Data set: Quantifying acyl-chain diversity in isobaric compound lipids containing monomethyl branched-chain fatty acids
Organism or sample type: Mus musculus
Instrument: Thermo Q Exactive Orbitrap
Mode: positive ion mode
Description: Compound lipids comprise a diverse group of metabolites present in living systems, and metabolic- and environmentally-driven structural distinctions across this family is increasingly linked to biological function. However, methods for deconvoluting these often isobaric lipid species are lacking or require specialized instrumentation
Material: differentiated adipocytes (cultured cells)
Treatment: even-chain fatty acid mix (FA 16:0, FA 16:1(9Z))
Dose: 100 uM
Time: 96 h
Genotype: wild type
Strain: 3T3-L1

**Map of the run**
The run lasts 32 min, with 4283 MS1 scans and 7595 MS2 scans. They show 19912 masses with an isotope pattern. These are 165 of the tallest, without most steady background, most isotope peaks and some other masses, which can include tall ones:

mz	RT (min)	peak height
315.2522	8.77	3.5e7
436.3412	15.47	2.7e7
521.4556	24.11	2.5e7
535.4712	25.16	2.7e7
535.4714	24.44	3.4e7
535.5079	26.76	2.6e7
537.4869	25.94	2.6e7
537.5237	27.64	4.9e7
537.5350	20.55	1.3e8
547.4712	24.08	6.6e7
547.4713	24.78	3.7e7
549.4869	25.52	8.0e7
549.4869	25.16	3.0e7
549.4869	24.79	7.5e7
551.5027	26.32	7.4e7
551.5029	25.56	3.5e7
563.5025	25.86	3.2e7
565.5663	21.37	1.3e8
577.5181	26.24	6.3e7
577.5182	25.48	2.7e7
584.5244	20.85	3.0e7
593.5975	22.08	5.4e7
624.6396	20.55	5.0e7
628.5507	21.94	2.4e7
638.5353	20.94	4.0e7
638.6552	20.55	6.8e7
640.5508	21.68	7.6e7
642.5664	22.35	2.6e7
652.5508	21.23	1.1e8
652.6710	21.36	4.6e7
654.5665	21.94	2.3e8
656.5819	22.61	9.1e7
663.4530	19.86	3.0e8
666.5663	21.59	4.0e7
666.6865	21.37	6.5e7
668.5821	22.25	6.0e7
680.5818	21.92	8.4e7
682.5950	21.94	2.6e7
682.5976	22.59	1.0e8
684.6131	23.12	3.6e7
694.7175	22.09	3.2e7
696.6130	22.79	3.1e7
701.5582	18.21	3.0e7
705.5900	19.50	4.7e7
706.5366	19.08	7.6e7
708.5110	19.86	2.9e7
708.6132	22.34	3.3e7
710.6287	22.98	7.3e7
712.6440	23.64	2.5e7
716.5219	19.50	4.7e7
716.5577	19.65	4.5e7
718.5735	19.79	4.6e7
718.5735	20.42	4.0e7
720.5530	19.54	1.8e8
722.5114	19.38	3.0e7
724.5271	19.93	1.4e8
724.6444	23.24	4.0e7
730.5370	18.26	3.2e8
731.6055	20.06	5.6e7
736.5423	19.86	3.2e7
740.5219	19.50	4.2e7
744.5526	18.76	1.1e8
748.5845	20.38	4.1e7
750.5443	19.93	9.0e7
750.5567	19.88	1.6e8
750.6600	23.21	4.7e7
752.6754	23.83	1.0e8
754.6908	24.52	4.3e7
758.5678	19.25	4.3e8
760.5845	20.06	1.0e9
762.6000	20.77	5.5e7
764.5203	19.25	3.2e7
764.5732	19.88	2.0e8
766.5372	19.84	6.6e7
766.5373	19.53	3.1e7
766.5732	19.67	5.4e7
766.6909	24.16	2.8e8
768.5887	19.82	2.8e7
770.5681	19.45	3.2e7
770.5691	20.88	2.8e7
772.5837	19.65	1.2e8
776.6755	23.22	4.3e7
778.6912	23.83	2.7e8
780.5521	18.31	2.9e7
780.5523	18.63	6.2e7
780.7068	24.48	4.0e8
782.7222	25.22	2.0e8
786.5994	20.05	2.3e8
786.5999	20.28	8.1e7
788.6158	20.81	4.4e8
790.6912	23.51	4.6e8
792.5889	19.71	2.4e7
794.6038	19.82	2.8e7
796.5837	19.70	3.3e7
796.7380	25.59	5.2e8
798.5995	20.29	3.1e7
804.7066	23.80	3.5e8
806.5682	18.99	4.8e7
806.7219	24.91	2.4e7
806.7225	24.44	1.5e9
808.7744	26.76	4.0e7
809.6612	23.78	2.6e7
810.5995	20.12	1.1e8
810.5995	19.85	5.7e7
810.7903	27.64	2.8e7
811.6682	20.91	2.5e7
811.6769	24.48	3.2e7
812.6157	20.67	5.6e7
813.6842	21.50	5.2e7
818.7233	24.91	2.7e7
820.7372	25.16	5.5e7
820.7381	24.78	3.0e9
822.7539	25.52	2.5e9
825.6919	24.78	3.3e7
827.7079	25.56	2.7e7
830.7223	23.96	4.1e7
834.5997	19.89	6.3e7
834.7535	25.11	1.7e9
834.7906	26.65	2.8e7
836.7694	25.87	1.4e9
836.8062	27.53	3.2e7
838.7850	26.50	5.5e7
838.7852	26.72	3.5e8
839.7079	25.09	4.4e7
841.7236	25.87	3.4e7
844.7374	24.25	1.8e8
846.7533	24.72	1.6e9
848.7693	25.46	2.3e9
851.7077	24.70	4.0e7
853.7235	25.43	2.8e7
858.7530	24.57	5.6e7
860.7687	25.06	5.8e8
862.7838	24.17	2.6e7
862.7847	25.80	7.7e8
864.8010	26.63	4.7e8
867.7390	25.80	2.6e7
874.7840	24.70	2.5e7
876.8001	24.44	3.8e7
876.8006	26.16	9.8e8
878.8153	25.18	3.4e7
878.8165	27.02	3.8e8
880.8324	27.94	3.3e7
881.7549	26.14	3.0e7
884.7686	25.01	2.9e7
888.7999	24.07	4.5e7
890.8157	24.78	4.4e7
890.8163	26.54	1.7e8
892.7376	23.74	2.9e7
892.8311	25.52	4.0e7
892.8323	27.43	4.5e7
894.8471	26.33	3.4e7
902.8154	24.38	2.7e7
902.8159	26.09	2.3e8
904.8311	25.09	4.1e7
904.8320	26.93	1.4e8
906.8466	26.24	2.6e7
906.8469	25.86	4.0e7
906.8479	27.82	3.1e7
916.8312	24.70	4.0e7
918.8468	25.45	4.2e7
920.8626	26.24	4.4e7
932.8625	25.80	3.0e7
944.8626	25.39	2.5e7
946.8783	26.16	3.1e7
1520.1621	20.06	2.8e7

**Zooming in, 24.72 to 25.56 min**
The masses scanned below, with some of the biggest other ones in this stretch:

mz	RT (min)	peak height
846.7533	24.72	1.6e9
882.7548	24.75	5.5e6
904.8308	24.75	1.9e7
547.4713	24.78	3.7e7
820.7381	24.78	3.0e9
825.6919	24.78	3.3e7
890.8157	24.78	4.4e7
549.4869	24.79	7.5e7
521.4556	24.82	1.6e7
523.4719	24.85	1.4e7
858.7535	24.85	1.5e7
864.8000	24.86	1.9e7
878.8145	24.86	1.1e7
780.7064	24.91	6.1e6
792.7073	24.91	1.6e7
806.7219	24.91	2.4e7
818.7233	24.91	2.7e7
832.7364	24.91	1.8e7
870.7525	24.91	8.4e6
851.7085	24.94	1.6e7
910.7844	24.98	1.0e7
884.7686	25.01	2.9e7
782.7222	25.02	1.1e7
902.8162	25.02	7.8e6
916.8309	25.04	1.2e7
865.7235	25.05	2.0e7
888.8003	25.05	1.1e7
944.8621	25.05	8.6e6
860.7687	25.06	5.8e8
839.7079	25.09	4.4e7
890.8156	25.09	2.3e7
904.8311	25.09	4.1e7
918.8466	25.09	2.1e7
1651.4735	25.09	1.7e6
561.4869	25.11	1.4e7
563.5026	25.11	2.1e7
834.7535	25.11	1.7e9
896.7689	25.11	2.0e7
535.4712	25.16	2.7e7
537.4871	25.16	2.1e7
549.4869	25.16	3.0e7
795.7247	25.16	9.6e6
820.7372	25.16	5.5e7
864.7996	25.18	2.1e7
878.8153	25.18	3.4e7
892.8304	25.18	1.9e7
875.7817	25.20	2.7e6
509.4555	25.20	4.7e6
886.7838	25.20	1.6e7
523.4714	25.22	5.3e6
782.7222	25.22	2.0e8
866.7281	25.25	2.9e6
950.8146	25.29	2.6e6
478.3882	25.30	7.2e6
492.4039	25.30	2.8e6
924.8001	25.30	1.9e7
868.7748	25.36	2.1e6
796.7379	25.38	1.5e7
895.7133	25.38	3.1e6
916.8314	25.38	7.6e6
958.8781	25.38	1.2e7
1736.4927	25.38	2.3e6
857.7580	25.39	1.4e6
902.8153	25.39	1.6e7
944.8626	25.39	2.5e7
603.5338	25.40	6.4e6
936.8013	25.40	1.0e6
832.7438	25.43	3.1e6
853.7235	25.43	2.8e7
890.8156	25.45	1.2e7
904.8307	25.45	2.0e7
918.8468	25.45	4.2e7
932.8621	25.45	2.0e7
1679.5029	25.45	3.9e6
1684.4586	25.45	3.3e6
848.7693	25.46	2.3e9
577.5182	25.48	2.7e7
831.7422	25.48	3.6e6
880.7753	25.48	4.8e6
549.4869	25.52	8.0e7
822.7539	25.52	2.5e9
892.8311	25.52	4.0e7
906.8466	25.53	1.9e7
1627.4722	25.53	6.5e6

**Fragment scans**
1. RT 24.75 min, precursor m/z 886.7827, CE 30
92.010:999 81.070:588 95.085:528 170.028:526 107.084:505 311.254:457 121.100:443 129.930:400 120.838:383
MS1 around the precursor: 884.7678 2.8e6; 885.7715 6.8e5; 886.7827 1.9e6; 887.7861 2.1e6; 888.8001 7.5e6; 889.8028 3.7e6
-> Tentative composition C56H104NO6+.
Fragment ions:
81.070 C6H9+
95.085 C7H11+
107.084 C8H11+
121.100 C9H13+

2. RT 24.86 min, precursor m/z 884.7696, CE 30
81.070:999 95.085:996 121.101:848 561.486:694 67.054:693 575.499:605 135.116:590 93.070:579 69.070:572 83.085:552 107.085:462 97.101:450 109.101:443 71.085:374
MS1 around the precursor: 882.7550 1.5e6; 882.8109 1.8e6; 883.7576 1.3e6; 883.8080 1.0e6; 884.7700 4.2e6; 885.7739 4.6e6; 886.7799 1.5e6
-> Ion formula C56H102NO6+; adduct and structure open. Likely class: Glycerolipids.
Fragment ions:
67.054 C5H7+
69.070 C5H9+
71.085 C5H11+
81.070 C6H9+
83.085 C6H11+
93.070 C7H9+
95.085 C7H11+
97.101 C7H13+
107.085 C8H11+
109.101 C8H13+
121.101 C9H13+
135.116 C10H15+
561.486 C36H65O4+

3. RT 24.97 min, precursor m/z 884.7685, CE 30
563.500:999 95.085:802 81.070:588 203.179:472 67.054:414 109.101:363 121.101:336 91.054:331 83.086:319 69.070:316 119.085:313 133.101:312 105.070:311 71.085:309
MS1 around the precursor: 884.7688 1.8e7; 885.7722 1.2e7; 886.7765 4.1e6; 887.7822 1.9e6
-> Ion formula C56H102NO6+; adduct and structure open. Likely class: Glycerolipids.
Fragment ions:
67.054 C5H7+
69.070 C5H9+
71.085 C5H11+
81.070 C6H9+
83.086 C6H11+
91.054 C7H7+
95.085 C7H11+
105.070 C8H9+
109.101 C8H13+
119.085 C9H11+
121.101 C9H13+
133.101 C10H13+
203.179 C15H23+

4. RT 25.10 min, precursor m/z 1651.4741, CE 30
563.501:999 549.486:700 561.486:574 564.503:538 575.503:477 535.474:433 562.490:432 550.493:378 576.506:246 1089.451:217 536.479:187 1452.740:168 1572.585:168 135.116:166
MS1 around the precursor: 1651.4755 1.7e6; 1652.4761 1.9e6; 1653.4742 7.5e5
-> Tentative composition C104H196NO12+. This ion alone may not settle the call. Much of the strong signal is not assigned to this ion.

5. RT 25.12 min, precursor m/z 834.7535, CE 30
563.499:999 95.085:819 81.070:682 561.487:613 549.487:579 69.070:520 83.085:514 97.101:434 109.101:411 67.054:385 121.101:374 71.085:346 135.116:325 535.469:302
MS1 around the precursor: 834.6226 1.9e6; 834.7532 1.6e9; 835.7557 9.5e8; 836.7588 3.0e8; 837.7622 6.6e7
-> Level 3: TG 49:2 | C52H96O6 | [M+NH4]+.
Fragment ions:
67.054 C5H7+
69.070 C5H9+
71.085 C5H11+
81.070 C6H9+
83.085 C6H11+
95.085 C7H11+
97.101 C7H13+
109.101 C8H13+
121.101 C9H13+
135.116 C10H15+
535.469 C34H63O4+
549.487 C35H65O4+
561.487 C36H65O4+

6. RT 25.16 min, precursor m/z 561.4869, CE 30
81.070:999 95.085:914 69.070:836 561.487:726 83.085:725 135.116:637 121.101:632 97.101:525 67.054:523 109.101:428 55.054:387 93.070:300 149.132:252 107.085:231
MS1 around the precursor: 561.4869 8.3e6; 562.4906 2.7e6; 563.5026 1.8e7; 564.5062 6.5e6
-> Appears at about the same time as scan 5, whose fragments include this mass, so it may be a piece formed before the scan. Without that clue: Ion formula C36H65O4+; adduct and structure open.
Fragment ions:
55.054 C4H7+
67.054 C5H7+
69.070 C5H9+
81.070 C6H9+
83.085 C6H11+
93.070 C7H9+
95.085 C7H11+
97.101 C7H13+
107.085 C8H11+
109.101 C8H13+
121.101 C9H13+
135.116 C10H15+
149.132 C11H17+
561.487 C36H65O4+ precursor

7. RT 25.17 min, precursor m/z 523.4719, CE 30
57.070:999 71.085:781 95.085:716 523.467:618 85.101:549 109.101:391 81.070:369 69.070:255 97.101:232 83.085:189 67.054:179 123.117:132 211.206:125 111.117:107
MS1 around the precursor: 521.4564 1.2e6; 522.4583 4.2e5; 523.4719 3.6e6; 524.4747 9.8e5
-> Ion formula C33H63O4+; adduct and structure open. Likely class: Glycerolipids.
Fragment ions:
57.070 C4H9+
67.054 C5H7+
69.070 C5H9+
71.085 C5H11+
81.070 C6H9+
83.085 C6H11+
85.101 C6H13+
95.085 C7H11+
97.101 C7H13+
109.101 C8H13+
111.117 C8H15+
123.117 C9H15+
523.467 C33H63O4+ precursor

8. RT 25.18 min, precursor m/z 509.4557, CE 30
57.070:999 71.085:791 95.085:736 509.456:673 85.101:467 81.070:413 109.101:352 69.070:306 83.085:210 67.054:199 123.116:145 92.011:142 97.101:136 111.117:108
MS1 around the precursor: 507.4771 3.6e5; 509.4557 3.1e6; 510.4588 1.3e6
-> Ion formula C32H61O4+; adduct and structure open. Likely class: Glycerolipids.
Fragment ions:
57.070 C4H9+
67.054 C5H7+
69.070 C5H9+
71.085 C5H11+
81.070 C6H9+
83.085 C6H11+
85.101 C6H13+
95.085 C7H11+
97.101 C7H13+
109.101 C8H13+
111.117 C8H15+
123.116 C9H15+
509.456 C32H61O4+ precursor

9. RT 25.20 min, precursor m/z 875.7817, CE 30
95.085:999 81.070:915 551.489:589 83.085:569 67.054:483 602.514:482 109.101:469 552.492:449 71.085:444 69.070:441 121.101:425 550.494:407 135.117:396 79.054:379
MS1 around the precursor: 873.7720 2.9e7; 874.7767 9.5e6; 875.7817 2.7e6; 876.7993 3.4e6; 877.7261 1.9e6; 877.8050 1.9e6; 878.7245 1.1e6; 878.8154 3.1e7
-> Tentative composition C54H103N2O6+. This ion alone may not settle the call.
Fragment ions:
67.054 C5H7+
69.070 C5H9+
71.085 C5H11+
79.054 C6H7+
81.070 C6H9+
83.085 C6H11+
95.085 C7H11+
109.101 C8H13+
121.101 C9H13+
135.117 C10H15+
602.514 C38H68NO4+

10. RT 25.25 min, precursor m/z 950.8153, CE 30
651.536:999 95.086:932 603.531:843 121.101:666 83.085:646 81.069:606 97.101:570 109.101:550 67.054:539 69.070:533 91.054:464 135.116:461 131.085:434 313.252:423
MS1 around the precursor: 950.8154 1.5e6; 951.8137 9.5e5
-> [M+NH4]+ of TG 58:7, C61H104O6 (rule-based lipid annotation). Only the total of carbons and double bonds is known.
Fragment ions:
67.054 C5H7+
69.070 C5H9+
81.069 C6H9+
83.085 C6H11+
91.054 C7H7+
95.086 C7H11+
97.101 C7H13+
109.101 C8H13+
121.101 C9H13+
131.085 C10H11+
135.116 C10H15+
313.252 C22H33O+
603.531 C39H71O4+

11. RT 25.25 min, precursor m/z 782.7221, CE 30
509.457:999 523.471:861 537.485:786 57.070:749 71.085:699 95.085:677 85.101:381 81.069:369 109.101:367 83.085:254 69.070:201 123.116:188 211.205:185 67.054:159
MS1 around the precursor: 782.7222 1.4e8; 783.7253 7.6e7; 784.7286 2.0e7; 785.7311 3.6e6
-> Lipid: TG 45:0 (C48H92O6, [M+NH4]+). Only the total of carbons and double bonds is known.
Fragment ions:
57.070 C4H9+
67.054 C5H7+
69.070 C5H9+
71.085 C5H11+
81.069 C6H9+
83.085 C6H11+
85.101 C6H13+
95.085 C7H11+
109.101 C8H13+
123.116 C9H15+
211.205 C14H27O+
509.457 C32H61O4+
523.471 C33H63O4+
537.485 C34H65O4+

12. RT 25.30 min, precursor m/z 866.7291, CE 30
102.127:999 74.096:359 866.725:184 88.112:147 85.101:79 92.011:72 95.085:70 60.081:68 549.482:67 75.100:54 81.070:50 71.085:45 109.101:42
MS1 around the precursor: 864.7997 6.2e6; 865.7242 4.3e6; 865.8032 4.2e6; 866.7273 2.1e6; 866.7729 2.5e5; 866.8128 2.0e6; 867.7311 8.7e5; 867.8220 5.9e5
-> Tentative composition C54H98NaO6+. The selected precursor is its M+1 isotope peak. The spectrum may be mixed.

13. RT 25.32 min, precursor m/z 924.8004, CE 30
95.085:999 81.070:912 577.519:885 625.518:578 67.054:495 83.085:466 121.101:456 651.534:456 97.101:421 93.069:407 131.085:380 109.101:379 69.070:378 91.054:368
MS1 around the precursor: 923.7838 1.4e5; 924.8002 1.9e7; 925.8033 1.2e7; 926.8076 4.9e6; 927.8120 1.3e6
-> triacylglycerol; TG 56:6; C59H102O6; [M+NH4]+.
Fragment ions:
67.054 C5H7+
69.070 C5H9+
81.070 C6H9+
83.085 C6H11+
91.054 C7H7+
93.069 C7H9+
95.085 C7H11+
97.101 C7H13+
109.101 C8H13+
121.101 C9H13+
131.085 C10H11+
577.519 C37H69O4+
625.518 C41H69O4+
651.534 C43H71O4+

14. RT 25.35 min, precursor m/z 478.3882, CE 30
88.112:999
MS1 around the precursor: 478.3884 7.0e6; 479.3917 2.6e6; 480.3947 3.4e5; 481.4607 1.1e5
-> Tentative composition C29H52NO4+. Likely class: Steroids and steroid derivatives. A better scan would help confirm this.
Fragment ions:
88.112 C5H14N+

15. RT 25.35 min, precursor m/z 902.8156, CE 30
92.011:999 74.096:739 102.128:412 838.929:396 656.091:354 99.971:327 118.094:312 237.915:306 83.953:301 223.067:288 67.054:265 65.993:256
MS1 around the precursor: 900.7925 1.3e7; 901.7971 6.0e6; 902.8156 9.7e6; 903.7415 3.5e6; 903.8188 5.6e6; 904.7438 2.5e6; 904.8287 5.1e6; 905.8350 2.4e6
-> Ion formula C57H108NO6+; adduct and structure open. Much of the strong signal is not assigned to this ion.

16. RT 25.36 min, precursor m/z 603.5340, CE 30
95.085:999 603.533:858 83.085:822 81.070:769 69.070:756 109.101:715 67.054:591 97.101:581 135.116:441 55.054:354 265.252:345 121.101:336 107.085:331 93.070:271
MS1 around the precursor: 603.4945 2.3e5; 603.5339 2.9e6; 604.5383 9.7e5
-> Ion formula C39H71O4+; adduct and structure open. Likely class: Glycerolipids.
Fragment ions:
55.054 C4H7+
67.054 C5H7+
69.070 C5H9+
81.070 C6H9+
83.085 C6H11+
93.070 C7H9+
95.085 C7H11+
97.101 C7H13+
107.085 C8H11+
109.101 C8H13+
121.101 C9H13+
135.116 C10H15+
265.252 C18H33O+
603.533 C39H71O4+ precursor

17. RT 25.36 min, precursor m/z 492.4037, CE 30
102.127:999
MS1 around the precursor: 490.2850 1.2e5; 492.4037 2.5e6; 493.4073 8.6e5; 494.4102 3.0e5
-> Tentative composition C30H54NO4+.

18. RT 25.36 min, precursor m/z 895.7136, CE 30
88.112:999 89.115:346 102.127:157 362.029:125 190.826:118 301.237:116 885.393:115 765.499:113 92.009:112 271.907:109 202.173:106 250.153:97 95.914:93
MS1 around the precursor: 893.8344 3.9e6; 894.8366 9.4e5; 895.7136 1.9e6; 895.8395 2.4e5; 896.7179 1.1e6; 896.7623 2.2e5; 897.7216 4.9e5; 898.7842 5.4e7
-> Ion formula C55H100KO6+; adduct and structure open. This ion alone may not settle the call. Much of the strong signal is not assigned to this ion.

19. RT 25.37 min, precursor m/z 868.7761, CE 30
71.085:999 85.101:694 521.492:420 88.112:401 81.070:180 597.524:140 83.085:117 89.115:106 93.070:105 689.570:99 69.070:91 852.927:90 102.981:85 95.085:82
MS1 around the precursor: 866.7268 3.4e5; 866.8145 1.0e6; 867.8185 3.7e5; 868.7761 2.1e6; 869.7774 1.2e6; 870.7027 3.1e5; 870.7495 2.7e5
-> Fragments with one fitting formula: 95.085 C7H11+, 93.070 C7H9+, 88.112 C5H14N+, 85.101 C6H13+, 83.085 C6H11+, 81.070 C6H9+, 71.085 C5H11+, 69.070 C5H9+. No confident formula. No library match.

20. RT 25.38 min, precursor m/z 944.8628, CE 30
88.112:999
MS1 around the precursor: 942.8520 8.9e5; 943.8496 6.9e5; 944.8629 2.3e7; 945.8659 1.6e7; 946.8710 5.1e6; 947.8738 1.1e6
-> Tentative composition C60H114NO6+.

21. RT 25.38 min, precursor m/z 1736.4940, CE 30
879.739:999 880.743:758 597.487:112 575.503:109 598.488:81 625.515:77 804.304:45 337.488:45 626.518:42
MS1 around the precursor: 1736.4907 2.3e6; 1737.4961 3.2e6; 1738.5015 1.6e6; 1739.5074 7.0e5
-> Elutes with scan 18, and together they fit one molecule, C55H100O6, as [M+K]+ there and [2M+Na]+ here. That would make the ion C110H200NaO12+.

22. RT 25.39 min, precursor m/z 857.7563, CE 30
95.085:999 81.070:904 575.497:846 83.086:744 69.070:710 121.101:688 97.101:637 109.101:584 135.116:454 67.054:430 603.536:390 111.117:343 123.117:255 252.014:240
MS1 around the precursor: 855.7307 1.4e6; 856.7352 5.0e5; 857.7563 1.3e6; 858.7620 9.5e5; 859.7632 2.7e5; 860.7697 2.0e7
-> Elutes with scan 18, and the two masses fit one molecule, C55H100O6, as [M+K]+ there and [M+H]+ here. So this ion is probably C55H101O6+.
Fragment ions:
67.054 C5H7+
69.070 C5H9+
81.070 C6H9+
83.086 C6H11+
95.085 C7H11+
97.101 C7H13+
109.101 C8H13+
111.117 C8H15+
121.101 C9H13+
123.117 C9H15+
135.116 C10H15+

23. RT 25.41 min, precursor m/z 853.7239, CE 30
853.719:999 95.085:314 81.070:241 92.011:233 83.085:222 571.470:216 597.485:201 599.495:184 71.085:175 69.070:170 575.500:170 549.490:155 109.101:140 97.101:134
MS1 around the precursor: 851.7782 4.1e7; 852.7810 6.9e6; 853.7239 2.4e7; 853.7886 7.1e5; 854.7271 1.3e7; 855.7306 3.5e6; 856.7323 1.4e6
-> Tentative composition C53H98NaO6+.
Fragment ions:
69.070 C5H9+
71.085 C5H11+
81.070 C6H9+
83.085 C6H11+
95.085 C7H11+
97.101 C7H13+
109.101 C8H13+
597.485 C37H66NaO4+
853.719 C53H98NaO6+ precursor

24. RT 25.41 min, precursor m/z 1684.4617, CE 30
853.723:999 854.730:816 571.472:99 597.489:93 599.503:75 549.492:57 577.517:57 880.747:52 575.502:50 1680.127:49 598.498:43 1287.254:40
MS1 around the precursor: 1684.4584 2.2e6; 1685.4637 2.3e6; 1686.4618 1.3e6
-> Appears at about the same time as scan 23, and together they fit one molecule, C53H98O6, as [M+Na]+ there and [2M+Na]+ here. That would make the ion C106H196NaO12+.

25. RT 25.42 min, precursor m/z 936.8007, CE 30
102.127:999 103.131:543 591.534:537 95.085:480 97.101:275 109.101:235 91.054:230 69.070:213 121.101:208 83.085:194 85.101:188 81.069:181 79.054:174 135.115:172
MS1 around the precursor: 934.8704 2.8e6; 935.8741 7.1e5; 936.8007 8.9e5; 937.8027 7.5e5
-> Ion formula C60H106NO6+; adduct and structure open. Likely class: Glycerolipids.
Fragment ions:
69.070 C5H9+
79.054 C6H7+
81.069 C6H9+
83.085 C6H11+
85.101 C6H13+
91.054 C7H7+
95.085 C7H11+
97.101 C7H13+
109.101 C8H13+
121.101 C9H13+
591.534 C38H71O4+

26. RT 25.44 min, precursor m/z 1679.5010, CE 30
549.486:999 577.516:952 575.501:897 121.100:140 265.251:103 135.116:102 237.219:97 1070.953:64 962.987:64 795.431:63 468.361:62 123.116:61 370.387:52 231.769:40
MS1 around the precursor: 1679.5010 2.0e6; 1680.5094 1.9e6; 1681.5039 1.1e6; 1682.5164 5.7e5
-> Tentative composition C106H200NO12+. This ion alone may not settle the call. Much of the strong signal is not assigned to this ion.

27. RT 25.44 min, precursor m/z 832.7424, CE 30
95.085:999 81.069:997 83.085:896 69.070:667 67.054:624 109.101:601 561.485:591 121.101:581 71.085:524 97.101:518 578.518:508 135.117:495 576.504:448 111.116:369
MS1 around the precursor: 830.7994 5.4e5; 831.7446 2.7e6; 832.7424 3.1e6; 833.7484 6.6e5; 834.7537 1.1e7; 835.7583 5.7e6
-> Tentative composition C53H99O6+.

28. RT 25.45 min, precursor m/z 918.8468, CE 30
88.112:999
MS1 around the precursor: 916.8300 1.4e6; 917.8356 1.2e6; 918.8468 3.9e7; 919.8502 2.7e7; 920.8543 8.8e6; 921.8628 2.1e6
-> Tentative composition C58H112NO6+. Likely class: Glycerolipids. A better scan would help confirm this.

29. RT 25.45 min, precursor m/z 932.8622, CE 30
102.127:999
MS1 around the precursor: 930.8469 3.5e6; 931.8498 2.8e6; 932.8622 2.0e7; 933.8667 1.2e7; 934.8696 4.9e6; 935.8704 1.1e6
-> Tentative composition C59H114NO6+.

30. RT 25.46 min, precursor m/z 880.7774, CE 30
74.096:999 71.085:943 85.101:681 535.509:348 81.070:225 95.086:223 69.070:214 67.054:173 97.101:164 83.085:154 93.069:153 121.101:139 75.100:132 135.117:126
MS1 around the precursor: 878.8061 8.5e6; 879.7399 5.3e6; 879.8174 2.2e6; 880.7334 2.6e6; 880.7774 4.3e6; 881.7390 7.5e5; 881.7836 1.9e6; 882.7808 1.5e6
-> Tentative composition C57H102NO5+.
Fragment ions:
67.054 C5H7+
69.070 C5H9+
71.085 C5H11+
81.070 C6H9+
83.085 C6H11+
85.101 C6H13+
93.069 C7H9+
95.086 C7H11+
97.101 C7H13+
121.101 C9H13+
135.117 C10H15+
535.509 C38H65N+•

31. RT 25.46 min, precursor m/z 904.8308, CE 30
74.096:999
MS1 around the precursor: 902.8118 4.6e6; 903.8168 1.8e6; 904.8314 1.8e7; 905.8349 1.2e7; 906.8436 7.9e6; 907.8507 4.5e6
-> Tentative composition C57H110NO6+.

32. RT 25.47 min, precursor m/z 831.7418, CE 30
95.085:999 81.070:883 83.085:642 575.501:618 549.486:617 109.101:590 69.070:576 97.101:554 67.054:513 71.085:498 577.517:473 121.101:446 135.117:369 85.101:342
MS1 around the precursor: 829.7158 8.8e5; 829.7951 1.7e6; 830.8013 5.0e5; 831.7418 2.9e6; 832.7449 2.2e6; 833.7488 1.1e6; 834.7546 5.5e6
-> Tentative composition C53H99O6+.
Fragment ions:
67.054 C5H7+
69.070 C5H9+
71.085 C5H11+
81.070 C6H9+
83.085 C6H11+
85.101 C6H13+
95.085 C7H11+
97.101 C7H13+
109.101 C8H13+
121.101 C9H13+
135.117 C10H15+
549.486 C35H65O4+
575.501 C37H67O4+
577.517 C37H69O4+

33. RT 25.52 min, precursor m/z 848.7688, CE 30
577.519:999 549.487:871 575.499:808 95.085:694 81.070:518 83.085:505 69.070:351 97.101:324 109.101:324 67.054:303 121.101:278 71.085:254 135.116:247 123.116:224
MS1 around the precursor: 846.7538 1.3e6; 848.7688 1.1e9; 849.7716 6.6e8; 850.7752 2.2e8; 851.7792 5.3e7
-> Appears at about the same time as scan 23, and the two masses fit one molecule, C53H98O6, as [M+Na]+ there and [M+NH4]+ here. triacylglycerol; TG 50:2; C53H98O6; [M+NH4]+.
Fragment ions:
67.054 C5H7+
69.070 C5H9+
71.085 C5H11+
81.070 C6H9+
83.085 C6H11+
95.085 C7H11+
97.101 C7H13+
109.101 C8H13+
121.101 C9H13+
123.116 C9H15+
135.116 C10H15+
549.487 C35H65O4+
577.519 C37H69O4+

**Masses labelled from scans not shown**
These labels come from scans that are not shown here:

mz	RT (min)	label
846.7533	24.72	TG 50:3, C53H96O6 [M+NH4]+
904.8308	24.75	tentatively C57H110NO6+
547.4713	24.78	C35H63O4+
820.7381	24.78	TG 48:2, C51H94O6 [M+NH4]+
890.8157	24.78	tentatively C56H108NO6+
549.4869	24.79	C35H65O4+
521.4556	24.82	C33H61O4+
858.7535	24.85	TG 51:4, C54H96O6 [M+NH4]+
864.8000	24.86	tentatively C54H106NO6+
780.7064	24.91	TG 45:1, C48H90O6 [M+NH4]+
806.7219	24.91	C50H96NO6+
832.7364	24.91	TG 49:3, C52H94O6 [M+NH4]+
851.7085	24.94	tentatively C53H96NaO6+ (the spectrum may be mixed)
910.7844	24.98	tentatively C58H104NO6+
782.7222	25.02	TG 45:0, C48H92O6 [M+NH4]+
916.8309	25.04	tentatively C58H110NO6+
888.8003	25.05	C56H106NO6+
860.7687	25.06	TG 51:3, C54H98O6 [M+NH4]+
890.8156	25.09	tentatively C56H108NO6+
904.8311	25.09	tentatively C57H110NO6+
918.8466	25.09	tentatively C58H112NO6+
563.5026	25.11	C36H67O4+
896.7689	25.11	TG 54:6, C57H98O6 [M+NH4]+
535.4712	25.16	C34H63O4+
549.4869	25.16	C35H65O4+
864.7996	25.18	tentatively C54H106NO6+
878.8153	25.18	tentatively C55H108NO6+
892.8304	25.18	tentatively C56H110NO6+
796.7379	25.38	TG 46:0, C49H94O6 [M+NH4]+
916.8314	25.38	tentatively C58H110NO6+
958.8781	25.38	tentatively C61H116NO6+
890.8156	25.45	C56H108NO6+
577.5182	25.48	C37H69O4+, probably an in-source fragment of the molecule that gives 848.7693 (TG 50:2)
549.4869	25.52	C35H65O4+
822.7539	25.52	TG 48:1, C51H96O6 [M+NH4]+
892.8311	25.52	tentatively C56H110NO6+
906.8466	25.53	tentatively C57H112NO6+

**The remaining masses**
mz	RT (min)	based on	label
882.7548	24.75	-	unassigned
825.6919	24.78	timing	probably [M+Na]+ of the molecule that gives 820.7381 (TG 48:2)
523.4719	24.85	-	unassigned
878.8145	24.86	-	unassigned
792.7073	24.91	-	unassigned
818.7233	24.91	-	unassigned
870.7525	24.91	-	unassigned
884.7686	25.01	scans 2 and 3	C56H102NO6+
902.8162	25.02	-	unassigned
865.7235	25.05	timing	probably [M+Na]+ of the molecule that gives 860.7687 (TG 51:3)
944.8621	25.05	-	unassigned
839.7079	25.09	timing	probably [M+Na]+ of the molecule that gives 834.7535 (TG 49:2)
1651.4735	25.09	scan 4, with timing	probably [2M+NH4]+ of the molecule that gives 834.7535 (TG 49:2)
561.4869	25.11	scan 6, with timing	C36H65O4+, probably an in-source fragment of the molecule that gives 834.7535 (TG 49:2)
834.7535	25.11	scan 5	TG 49:2, C52H96O6 [M+NH4]+
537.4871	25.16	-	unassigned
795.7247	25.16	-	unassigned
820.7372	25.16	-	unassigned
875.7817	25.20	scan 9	tentatively C54H103N2O6+
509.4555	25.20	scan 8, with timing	C32H61O4+, probably an in-source fragment of the molecule that gives 782.7222 (TG 45:0)
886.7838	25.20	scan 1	tentatively C56H104NO6+
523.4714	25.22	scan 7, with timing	C33H63O4+, probably an in-source fragment of the molecule that gives 782.7222 (TG 45:0)
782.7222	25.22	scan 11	TG 45:0, C48H92O6 [M+NH4]+
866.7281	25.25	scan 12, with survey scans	probably an isotope peak of 865.7239
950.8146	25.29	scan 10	TG 58:7, C61H104O6 [M+NH4]+
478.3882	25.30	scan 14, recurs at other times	tentatively C29H52NO4+ (perhaps background, or a peak's tail)
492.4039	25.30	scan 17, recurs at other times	tentatively C30H54NO4+ (perhaps background, or a peak's tail)
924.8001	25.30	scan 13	TG 56:6, C59H102O6 [M+NH4]+
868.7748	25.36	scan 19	unassigned
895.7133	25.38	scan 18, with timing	probably [M+K]+ of the molecule that gives 857.7580 (C55H100O6)
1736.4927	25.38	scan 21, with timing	probably [2M+Na]+ of the molecule that gives 857.7580 (C55H100O6)
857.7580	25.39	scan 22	probably C55H100O6 [M+H]+
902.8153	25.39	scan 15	probably C57H108NO6+ (the spectrum may be mixed)
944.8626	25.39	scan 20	tentatively C60H114NO6+
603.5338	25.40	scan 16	C39H71O4+
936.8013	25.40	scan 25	C60H106NO6+
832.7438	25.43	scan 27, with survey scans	probably an isotope peak of 831.7422
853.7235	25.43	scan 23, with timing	probably [M+Na]+ of the molecule that gives 848.7693 (TG 50:2)
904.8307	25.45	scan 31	tentatively C57H110NO6+
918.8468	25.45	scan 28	tentatively C58H112NO6+
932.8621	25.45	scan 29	tentatively C59H114NO6+
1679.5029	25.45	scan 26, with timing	probably [2M+NH4]+ of the molecule that gives 848.7693 (TG 50:2)
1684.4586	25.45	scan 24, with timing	probably [2M+Na]+ of the molecule that gives 848.7693 (TG 50:2)
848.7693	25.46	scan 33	TG 50:2, C53H98O6 [M+NH4]+
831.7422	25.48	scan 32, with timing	probably [M+H]+ of the molecule that gives 848.7693 (TG 50:2)
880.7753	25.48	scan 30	tentatively C57H102NO5+
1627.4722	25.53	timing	probably [2M+NH4]+ of the molecule that gives 822.7539 (TG 48:1)

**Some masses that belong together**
- At 24.78 min, 2 masses probably come from one molecule, TG 48:2 (C51H94O6): 820.7381 [M+NH4]+ and 825.6919 [M+Na]+.
- At 25.06 min, 2 masses probably come from one molecule, TG 51:3 (C54H98O6): 860.7687 [M+NH4]+ and 865.7235 [M+Na]+.
- At 25.11 min, 4 masses probably come from one molecule, TG 49:2 (C52H96O6): 834.7535 [M+NH4]+, 839.7079 [M+Na]+, 1651.4735 [2M+NH4]+ and 561.4869 fragment.
- At 25.22 min, 3 masses probably come from one molecule, TG 45:0 (C48H92O6): 782.7222 [M+NH4]+, 509.4555 fragment and 523.4714 fragment.
- At 25.39 min, 3 masses probably come from one molecule, C55H100O6: 857.7580 [M+H]+, 895.7133 [M+K]+ and 1736.4927 [2M+Na]+.
- At 25.46 min, 6 masses probably come from one molecule, TG 50:2 (C53H98O6): 848.7693 [M+NH4]+, 831.7422 [M+H]+, 853.7235 [M+Na]+, 1684.4586 [2M+Na]+, 1679.5029 [2M+NH4]+ and 577.5182 fragment.
- At 25.52 min, 2 masses probably come from one molecule, TG 48:1 (C51H96O6): 822.7539 [M+NH4]+ and 1627.4722 [2M+NH4]+.